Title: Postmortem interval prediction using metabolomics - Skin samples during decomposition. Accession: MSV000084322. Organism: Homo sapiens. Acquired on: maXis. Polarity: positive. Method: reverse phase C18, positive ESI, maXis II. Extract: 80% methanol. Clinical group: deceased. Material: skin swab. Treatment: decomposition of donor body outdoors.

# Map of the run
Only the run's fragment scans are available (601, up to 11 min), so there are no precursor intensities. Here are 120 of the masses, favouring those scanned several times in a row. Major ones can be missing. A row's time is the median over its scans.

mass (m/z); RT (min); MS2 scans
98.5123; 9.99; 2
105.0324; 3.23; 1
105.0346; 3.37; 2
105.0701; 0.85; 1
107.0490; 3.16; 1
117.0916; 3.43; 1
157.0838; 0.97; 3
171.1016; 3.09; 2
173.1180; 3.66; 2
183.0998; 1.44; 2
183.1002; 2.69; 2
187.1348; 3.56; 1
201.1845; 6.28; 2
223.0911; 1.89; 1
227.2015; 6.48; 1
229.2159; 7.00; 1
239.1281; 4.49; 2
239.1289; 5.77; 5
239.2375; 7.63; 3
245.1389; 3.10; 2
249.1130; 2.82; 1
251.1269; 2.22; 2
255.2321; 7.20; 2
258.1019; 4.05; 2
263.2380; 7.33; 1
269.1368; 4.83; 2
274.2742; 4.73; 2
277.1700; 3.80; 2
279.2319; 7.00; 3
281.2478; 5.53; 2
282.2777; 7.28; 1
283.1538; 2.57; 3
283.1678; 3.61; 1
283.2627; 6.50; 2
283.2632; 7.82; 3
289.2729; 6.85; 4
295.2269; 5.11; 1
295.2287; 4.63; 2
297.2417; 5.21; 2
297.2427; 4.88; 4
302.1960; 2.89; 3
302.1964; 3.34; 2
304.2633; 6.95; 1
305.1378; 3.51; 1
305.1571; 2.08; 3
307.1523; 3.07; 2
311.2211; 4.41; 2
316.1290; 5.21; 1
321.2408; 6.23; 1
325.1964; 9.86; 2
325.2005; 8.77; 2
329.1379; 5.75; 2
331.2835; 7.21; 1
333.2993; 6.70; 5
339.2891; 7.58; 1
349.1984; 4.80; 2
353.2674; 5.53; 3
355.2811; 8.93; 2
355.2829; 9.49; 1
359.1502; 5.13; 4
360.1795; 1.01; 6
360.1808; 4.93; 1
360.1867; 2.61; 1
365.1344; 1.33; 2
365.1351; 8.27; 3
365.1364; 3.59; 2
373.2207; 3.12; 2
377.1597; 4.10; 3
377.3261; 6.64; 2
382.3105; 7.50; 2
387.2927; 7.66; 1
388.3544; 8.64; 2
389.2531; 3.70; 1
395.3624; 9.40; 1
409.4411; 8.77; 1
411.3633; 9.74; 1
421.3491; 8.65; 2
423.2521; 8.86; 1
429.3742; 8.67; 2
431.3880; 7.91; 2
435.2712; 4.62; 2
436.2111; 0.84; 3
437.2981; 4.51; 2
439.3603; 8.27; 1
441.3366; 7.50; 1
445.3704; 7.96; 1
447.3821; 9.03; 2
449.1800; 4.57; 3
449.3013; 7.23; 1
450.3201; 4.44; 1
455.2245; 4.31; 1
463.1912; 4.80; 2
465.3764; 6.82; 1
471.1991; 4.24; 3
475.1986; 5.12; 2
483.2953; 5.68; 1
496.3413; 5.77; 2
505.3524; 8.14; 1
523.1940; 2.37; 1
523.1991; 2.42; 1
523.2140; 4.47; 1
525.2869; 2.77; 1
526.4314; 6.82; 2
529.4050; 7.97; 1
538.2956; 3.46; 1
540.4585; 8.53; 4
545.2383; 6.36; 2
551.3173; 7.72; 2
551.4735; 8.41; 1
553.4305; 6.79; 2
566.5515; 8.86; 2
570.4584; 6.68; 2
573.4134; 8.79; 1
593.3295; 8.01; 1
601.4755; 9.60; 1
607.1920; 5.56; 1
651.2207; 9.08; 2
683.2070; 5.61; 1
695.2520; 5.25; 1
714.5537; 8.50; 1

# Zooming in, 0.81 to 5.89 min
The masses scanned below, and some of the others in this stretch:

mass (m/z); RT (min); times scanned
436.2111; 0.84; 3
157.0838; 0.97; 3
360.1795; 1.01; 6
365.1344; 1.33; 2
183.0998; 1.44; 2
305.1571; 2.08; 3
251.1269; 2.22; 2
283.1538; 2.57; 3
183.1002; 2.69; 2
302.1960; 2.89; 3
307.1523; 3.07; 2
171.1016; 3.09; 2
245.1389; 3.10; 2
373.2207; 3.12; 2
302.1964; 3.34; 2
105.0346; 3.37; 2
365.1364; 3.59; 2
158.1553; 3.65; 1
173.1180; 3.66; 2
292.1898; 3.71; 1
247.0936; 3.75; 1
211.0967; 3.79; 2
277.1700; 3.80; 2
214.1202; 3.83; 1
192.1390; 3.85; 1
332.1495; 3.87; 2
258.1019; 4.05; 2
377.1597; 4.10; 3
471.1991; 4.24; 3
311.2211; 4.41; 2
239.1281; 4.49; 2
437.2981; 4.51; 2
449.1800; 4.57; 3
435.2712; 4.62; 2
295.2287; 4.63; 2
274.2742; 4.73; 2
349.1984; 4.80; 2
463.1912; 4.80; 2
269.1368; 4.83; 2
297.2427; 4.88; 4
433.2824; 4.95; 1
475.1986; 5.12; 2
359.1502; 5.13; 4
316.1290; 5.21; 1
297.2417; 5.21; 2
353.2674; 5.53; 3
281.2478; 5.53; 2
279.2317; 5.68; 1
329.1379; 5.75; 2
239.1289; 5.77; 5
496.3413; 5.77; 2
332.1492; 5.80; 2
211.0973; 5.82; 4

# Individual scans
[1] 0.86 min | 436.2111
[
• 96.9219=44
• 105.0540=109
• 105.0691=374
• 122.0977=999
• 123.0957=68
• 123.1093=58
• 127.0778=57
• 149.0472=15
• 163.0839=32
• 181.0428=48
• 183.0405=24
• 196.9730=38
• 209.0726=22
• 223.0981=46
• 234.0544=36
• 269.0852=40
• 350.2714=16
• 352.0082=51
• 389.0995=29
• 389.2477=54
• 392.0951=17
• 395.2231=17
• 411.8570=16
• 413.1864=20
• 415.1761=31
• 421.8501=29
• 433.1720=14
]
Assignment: Low-mass fragments fit 122.0977 C8H12N+, 105.0540 C4H9O3+.

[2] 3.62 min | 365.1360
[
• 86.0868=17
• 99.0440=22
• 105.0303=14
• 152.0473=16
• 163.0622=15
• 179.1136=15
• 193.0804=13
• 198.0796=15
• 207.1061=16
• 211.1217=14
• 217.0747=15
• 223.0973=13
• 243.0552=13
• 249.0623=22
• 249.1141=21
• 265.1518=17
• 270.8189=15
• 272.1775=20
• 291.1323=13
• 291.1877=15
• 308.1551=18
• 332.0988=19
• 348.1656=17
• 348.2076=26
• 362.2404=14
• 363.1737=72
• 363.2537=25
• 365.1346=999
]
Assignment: Ion formula C20H22NaO5+; adduct and structure open. Another ion of the same compound would help confirm this.

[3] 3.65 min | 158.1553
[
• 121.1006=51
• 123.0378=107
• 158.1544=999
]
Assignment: Tentative composition C9H20NO+. This scan alone may not settle the call.

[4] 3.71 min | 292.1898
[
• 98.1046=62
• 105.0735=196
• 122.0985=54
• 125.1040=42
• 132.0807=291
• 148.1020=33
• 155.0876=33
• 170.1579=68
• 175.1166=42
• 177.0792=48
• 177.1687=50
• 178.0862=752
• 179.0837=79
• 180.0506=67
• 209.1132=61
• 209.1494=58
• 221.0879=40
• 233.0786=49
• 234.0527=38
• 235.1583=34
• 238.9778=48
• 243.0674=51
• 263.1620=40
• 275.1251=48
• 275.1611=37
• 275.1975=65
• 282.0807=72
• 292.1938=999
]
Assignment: Tentative composition C17H26NO3+.
Fragment ions:
  132.0807 C9H10N+ loss of C8H16O3
  178.0862 C10H12NO2+ loss of C7H14O
  179.0837 C14H11+
  263.1620 C16H23O3+ loss of CH3N
  292.1938 precursor

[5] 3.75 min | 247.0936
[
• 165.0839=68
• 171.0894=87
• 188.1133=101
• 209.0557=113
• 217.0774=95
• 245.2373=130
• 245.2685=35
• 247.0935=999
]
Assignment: Tentative composition C12H16NaO4+. Another ion of the same compound would help confirm this.

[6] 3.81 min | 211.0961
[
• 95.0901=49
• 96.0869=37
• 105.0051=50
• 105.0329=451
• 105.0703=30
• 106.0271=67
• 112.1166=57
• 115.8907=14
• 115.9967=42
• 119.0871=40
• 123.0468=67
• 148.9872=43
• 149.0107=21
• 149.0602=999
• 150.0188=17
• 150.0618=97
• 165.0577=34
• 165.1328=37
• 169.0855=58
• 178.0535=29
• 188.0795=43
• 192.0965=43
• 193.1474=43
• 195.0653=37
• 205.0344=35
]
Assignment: Likely 2-(2-Hydroxyethoxy)ethyl benzoate, O=C(OCCOCCO)c1ccccc1 (C11H14O4, [M+H]+). Likely class: Benzene and substituted derivatives. This scan alone may not settle the call.
Fragment ions:
  105.0329 C7H5O+ benzoyl
  119.0871 C9H11+ loss of C2H4O4
  149.0602 C9H9O2+ loss of C2H6O2
  169.0855 C9H13O3+ loss of C2H2O
Chance of each structure for C11H14O4 [M+H]+:
  2-(2-Hydroxyethoxy)ethyl benzoate, O=C(OCCOCCO)c1ccccc1: 77%
  something else: 23%

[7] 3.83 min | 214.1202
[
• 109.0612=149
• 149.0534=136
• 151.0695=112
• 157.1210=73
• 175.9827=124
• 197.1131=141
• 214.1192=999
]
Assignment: Tentative composition C12H17NNaO+. Another ion of the same compound would help confirm this.

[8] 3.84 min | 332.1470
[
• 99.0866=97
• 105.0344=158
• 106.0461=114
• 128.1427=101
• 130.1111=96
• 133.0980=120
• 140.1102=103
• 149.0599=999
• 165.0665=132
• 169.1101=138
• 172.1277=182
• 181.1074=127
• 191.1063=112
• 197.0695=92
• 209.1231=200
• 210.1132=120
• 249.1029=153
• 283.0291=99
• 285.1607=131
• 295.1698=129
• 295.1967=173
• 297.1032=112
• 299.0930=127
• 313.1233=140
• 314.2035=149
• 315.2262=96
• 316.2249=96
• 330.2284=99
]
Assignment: Tentative composition C18H22NO5+. This scan alone may not settle the call.

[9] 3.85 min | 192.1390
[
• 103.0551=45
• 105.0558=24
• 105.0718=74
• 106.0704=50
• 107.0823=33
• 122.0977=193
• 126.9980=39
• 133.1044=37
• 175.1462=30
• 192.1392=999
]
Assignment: Ion formula C12H18NO+; adduct and structure open. This scan alone may not settle the call.

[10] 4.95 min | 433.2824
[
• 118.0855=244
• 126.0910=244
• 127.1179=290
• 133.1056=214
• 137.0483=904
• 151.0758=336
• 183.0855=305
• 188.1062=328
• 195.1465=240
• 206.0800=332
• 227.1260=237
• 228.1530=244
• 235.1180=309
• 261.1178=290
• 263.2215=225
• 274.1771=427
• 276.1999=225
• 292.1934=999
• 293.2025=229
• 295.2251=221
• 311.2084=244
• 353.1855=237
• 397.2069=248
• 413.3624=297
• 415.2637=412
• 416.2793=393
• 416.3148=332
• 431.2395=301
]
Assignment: Tentative composition C28H37N2O2+. This spectrum alone may not be enough to confirm it.

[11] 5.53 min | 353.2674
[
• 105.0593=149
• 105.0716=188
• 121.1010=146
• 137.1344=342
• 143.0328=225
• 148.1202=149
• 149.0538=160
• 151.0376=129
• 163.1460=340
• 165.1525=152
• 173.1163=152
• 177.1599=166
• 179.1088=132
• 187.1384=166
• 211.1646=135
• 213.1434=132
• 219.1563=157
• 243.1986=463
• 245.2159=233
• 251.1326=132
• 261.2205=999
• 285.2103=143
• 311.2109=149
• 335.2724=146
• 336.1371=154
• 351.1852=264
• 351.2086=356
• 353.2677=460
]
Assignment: Ion formula C21H37O4+; adduct and structure open. This scan alone may not settle the call. Some main peaks are unassigned, so the spectrum may be mixed.

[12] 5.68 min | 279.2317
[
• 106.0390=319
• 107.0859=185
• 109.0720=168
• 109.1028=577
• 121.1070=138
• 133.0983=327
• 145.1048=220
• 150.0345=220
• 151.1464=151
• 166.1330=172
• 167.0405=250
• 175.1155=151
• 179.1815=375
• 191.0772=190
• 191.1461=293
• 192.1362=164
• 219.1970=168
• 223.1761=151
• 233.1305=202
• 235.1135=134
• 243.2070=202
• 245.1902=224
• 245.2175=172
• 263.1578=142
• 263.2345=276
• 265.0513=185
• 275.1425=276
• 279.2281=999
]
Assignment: Low-mass fragments fit 109.1028 C8H13+, 107.0859 C8H11+.

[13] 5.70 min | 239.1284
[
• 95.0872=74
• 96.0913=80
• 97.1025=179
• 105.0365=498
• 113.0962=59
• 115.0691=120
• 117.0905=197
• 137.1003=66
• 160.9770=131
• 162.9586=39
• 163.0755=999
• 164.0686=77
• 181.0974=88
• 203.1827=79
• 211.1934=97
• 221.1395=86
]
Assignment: Likely formula C13H18O4 ([M+H]+, ion C13H19O4+). Likely class: Benzene and substituted derivatives. This scan alone may not settle the call.
Fragment ions:
  95.0872 C7H11+ loss of C6H8O4
  97.1025 C7H13+ loss of C6H6O4
  113.0962 C7H13O+ loss of C6H6O3
  117.0905 C6H13O2+ loss of C7H6O2
  163.0755 C10H11O2+ loss of C3H8O2

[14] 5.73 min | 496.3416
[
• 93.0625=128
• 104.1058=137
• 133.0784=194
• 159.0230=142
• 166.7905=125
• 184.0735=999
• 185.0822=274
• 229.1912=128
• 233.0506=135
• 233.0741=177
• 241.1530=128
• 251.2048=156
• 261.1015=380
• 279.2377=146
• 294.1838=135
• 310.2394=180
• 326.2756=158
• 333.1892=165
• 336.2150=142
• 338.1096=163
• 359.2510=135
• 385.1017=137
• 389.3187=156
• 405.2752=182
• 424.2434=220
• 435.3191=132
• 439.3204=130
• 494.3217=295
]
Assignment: Tentative composition C24H51NO7P+. Likely class: Glycerophospholipids. This scan alone may not settle the call.
Fragment ions:
  104.1058 C5H14NO+
  184.0735 C5H15NO4P+
  185.0822 C9H13O4+
  294.1838 C13H29NO4P+
  389.3187 C22H46O3P+ loss of C2H5NO4
  405.2752 C21H42O5P+ loss of C3H9NO2
  424.2434 C19H39NO7P+ loss of C5H12
  439.3204 C22H48O6P+ loss of C2H3NO

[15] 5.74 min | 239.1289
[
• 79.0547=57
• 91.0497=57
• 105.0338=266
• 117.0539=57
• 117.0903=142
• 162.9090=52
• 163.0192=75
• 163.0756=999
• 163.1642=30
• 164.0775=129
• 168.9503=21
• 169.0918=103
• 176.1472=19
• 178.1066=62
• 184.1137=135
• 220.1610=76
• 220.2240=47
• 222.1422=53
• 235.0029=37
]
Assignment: Likely formula C13H18O4 ([M+H]+, ion C13H19O4+). This scan alone may not settle the call.
Fragment ions:
  79.0547 C6H7+ loss of C7H12O4
  105.0338 C7H5O+ loss of C6H14O3
  117.0539 C5H9O3+ loss of C8H10O
  117.0903 C6H13O2+ loss of C7H6O2
  163.0756 C10H11O2+ loss of C3H8O2
Chance of each structure for C13H18O4 [M+H]+:
  1-(2-hydroxypropoxy)propan-2-yl benzoate, CC(O)COCC(C)OC(=O)c1ccccc1: 17%
  1-(1-hydroxypropan-2-yloxy)propan-2-yl benzoate, CC(CO)OCC(C)OC(=O)c1ccccc1: 8%
  2-(2-hydroxypropoxy)propyl benzoate, CC(O)COC(C)COC(=O)c1ccccc1: 8%
  3-(3-hydroxypropoxy)propyl benzoate, O=C(OCCCOCCCO)c1ccccc1: 5%
  2-(1-hydroxypropan-2-yloxy)propyl benzoate, CC(CO)OC(C)COC(=O)c1ccccc1: 4%
  something else: 58%

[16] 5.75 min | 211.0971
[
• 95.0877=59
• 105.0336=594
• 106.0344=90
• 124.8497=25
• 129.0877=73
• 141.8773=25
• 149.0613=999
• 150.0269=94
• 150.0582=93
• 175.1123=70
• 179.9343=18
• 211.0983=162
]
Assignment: Likely 2-(2-Hydroxyethoxy)ethyl benzoate, O=C(OCCOCCO)c1ccccc1 (C11H14O4, [M+H]+). Likely class: Benzene and substituted derivatives. This scan alone may not settle the call.
Fragment ions:
  105.0336 C7H5O+ benzoyl
  149.0613 C9H9O2+ loss of C2H6O2
  211.0983 precursor
Chance of each structure for C11H14O4 [M+H]+:
  2-(2-Hydroxyethoxy)ethyl benzoate, O=C(OCCOCCO)c1ccccc1: 74%
  something else: 26%

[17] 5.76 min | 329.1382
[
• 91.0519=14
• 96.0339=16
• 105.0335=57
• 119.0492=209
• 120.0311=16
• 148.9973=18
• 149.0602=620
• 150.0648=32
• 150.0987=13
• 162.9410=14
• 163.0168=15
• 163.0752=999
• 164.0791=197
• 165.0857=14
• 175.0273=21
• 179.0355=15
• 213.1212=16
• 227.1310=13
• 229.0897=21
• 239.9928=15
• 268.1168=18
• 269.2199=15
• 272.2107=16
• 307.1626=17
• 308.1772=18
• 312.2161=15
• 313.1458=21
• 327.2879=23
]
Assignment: [M+H]+ of C19H20O5; best candidate, uncertain: 2-(2-benzoyloxyethoxy)ethyl 4-methylbenzoate, Cc1ccc(C(=O)OCCOCCOC(=O)c2ccccc2)cc1. Likely class: Benzene and substituted derivatives.
Fragment ions:
  105.0335 C7H5O+
  119.0492 C8H7O+
  149.0602 C9H9O2+ loss of C10H12O3
  163.0752 C10H11O2+ loss of C9H10O3
Chance of each structure for C19H20O5 [M+H]+:
  2-(2-benzoyloxyethoxy)ethyl 4-methylbenzoate, Cc1ccc(C(=O)OCCOCCOC(=O)c2ccccc2)cc1: 60%
  something else: 40%

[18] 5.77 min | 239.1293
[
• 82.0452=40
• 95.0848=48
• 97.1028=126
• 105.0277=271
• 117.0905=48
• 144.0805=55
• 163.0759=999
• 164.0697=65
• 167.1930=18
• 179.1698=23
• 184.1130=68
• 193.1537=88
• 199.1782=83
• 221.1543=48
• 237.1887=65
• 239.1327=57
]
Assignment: Likely formula C13H18O4 ([M+H]+, ion C13H19O4+). Likely class: Benzene and substituted derivatives. This scan alone may not settle the call.
Fragment ions:
  95.0848 C7H11+ loss of C6H8O4
  97.1028 C7H13+ loss of C6H6O4
  117.0905 C6H13O2+ loss of C7H6O2
  163.0759 C10H11O2+ loss of C3H8O2

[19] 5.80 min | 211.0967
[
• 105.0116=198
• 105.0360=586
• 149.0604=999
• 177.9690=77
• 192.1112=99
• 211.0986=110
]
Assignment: Likely formula C11H14O4 ([M+H]+, ion C11H15O4+).
Fragment ions:
  149.0604 C9H9O2+ loss of C2H6O2
  211.0986 precursor
Chance of each structure for C11H14O4 [M+H]+:
  2-(2-Hydroxyethoxy)ethyl benzoate, O=C(OCCOCCO)c1ccccc1: 48%
  2-(methoxymethoxy)ethyl benzoate, COCOCCOC(=O)c1ccccc1: 5%
  something else: 47%

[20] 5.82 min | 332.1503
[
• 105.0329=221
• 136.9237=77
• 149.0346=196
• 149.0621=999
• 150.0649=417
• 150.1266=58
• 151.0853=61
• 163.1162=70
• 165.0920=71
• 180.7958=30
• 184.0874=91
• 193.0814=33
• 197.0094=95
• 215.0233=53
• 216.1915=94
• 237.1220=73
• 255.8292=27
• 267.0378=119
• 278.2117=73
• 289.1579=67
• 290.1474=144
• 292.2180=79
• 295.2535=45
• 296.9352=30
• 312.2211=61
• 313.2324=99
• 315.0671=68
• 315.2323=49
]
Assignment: Tentative composition C18H22NO5+. This scan alone may not settle the call. Some main peaks are unassigned, so the spectrum may be mixed.

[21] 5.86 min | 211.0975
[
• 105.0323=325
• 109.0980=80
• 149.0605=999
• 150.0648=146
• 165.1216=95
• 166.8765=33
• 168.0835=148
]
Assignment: Likely 2-(2-Hydroxyethoxy)ethyl benzoate, O=C(OCCOCCO)c1ccccc1 (C11H14O4, [M+H]+). Likely class: Benzene and substituted derivatives.
Fragment ions:
  105.0323 C7H5O+ benzoyl
  149.0605 C9H9O2+ loss of C2H6O2
Chance of each structure for C11H14O4 [M+H]+:
  2-(2-Hydroxyethoxy)ethyl benzoate, O=C(OCCOCCO)c1ccccc1: 74%
  something else: 26%

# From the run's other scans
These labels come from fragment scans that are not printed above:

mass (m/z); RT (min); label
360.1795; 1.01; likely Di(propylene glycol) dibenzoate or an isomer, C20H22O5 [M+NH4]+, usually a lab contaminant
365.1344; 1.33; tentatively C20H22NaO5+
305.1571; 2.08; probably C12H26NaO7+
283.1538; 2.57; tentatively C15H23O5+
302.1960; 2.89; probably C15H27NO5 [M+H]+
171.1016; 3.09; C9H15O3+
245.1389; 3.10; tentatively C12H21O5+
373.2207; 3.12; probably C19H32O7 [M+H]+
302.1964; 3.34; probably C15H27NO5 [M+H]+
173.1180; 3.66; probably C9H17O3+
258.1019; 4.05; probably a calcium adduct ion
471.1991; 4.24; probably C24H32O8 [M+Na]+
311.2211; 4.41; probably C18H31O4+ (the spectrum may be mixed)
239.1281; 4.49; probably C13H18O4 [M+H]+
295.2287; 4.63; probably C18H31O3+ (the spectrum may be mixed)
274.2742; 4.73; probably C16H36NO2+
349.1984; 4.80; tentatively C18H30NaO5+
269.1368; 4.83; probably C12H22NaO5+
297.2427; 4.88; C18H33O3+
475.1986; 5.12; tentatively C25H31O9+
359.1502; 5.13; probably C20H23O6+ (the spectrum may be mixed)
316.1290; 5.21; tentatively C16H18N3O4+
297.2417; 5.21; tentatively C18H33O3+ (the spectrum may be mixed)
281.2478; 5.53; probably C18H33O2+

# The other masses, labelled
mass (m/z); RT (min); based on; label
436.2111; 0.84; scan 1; not assigned
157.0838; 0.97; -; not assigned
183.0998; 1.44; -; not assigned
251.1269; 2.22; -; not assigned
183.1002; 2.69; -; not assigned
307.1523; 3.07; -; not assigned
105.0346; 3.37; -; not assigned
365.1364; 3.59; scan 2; probably C20H22NaO5+
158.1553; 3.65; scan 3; tentatively C9H20NO+
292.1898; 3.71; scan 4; tentatively C17H26NO3+
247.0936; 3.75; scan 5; tentatively C12H16NaO4+
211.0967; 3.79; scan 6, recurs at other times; likely 2-(2-Hydroxyethoxy)ethyl benzoate, C11H14O4 [M+H]+, usually a lab contaminant (perhaps background, or a peak's tail)
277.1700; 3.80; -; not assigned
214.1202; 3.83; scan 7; tentatively C12H17NNaO+
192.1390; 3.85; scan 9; probably C12H18NO+
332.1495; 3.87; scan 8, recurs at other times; tentatively C18H22NO5+ (perhaps background, or a peak's tail)
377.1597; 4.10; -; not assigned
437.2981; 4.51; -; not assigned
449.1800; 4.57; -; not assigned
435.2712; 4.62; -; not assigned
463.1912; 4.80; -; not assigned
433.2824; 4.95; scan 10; tentatively C28H37N2O2+
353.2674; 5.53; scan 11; probably C21H37O4+ (the spectrum may be mixed)
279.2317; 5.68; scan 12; not assigned
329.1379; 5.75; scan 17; tentatively 2-(2-benzoyloxyethoxy)ethyl 4-methylbenzoate, C19H20O5 [M+H]+, usually a lab contaminant
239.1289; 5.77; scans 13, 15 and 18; probably C13H18O4 [M+H]+
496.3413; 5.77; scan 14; tentatively C24H51NO7P+
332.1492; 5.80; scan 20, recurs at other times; tentatively C18H22NO5+ (the spectrum may be mixed) (perhaps background, or a peak's tail)
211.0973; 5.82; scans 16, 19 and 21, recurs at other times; likely 2-(2-Hydroxyethoxy)ethyl benzoate, C11H14O4 [M+H]+, usually a lab contaminant (perhaps background, or a peak's tail)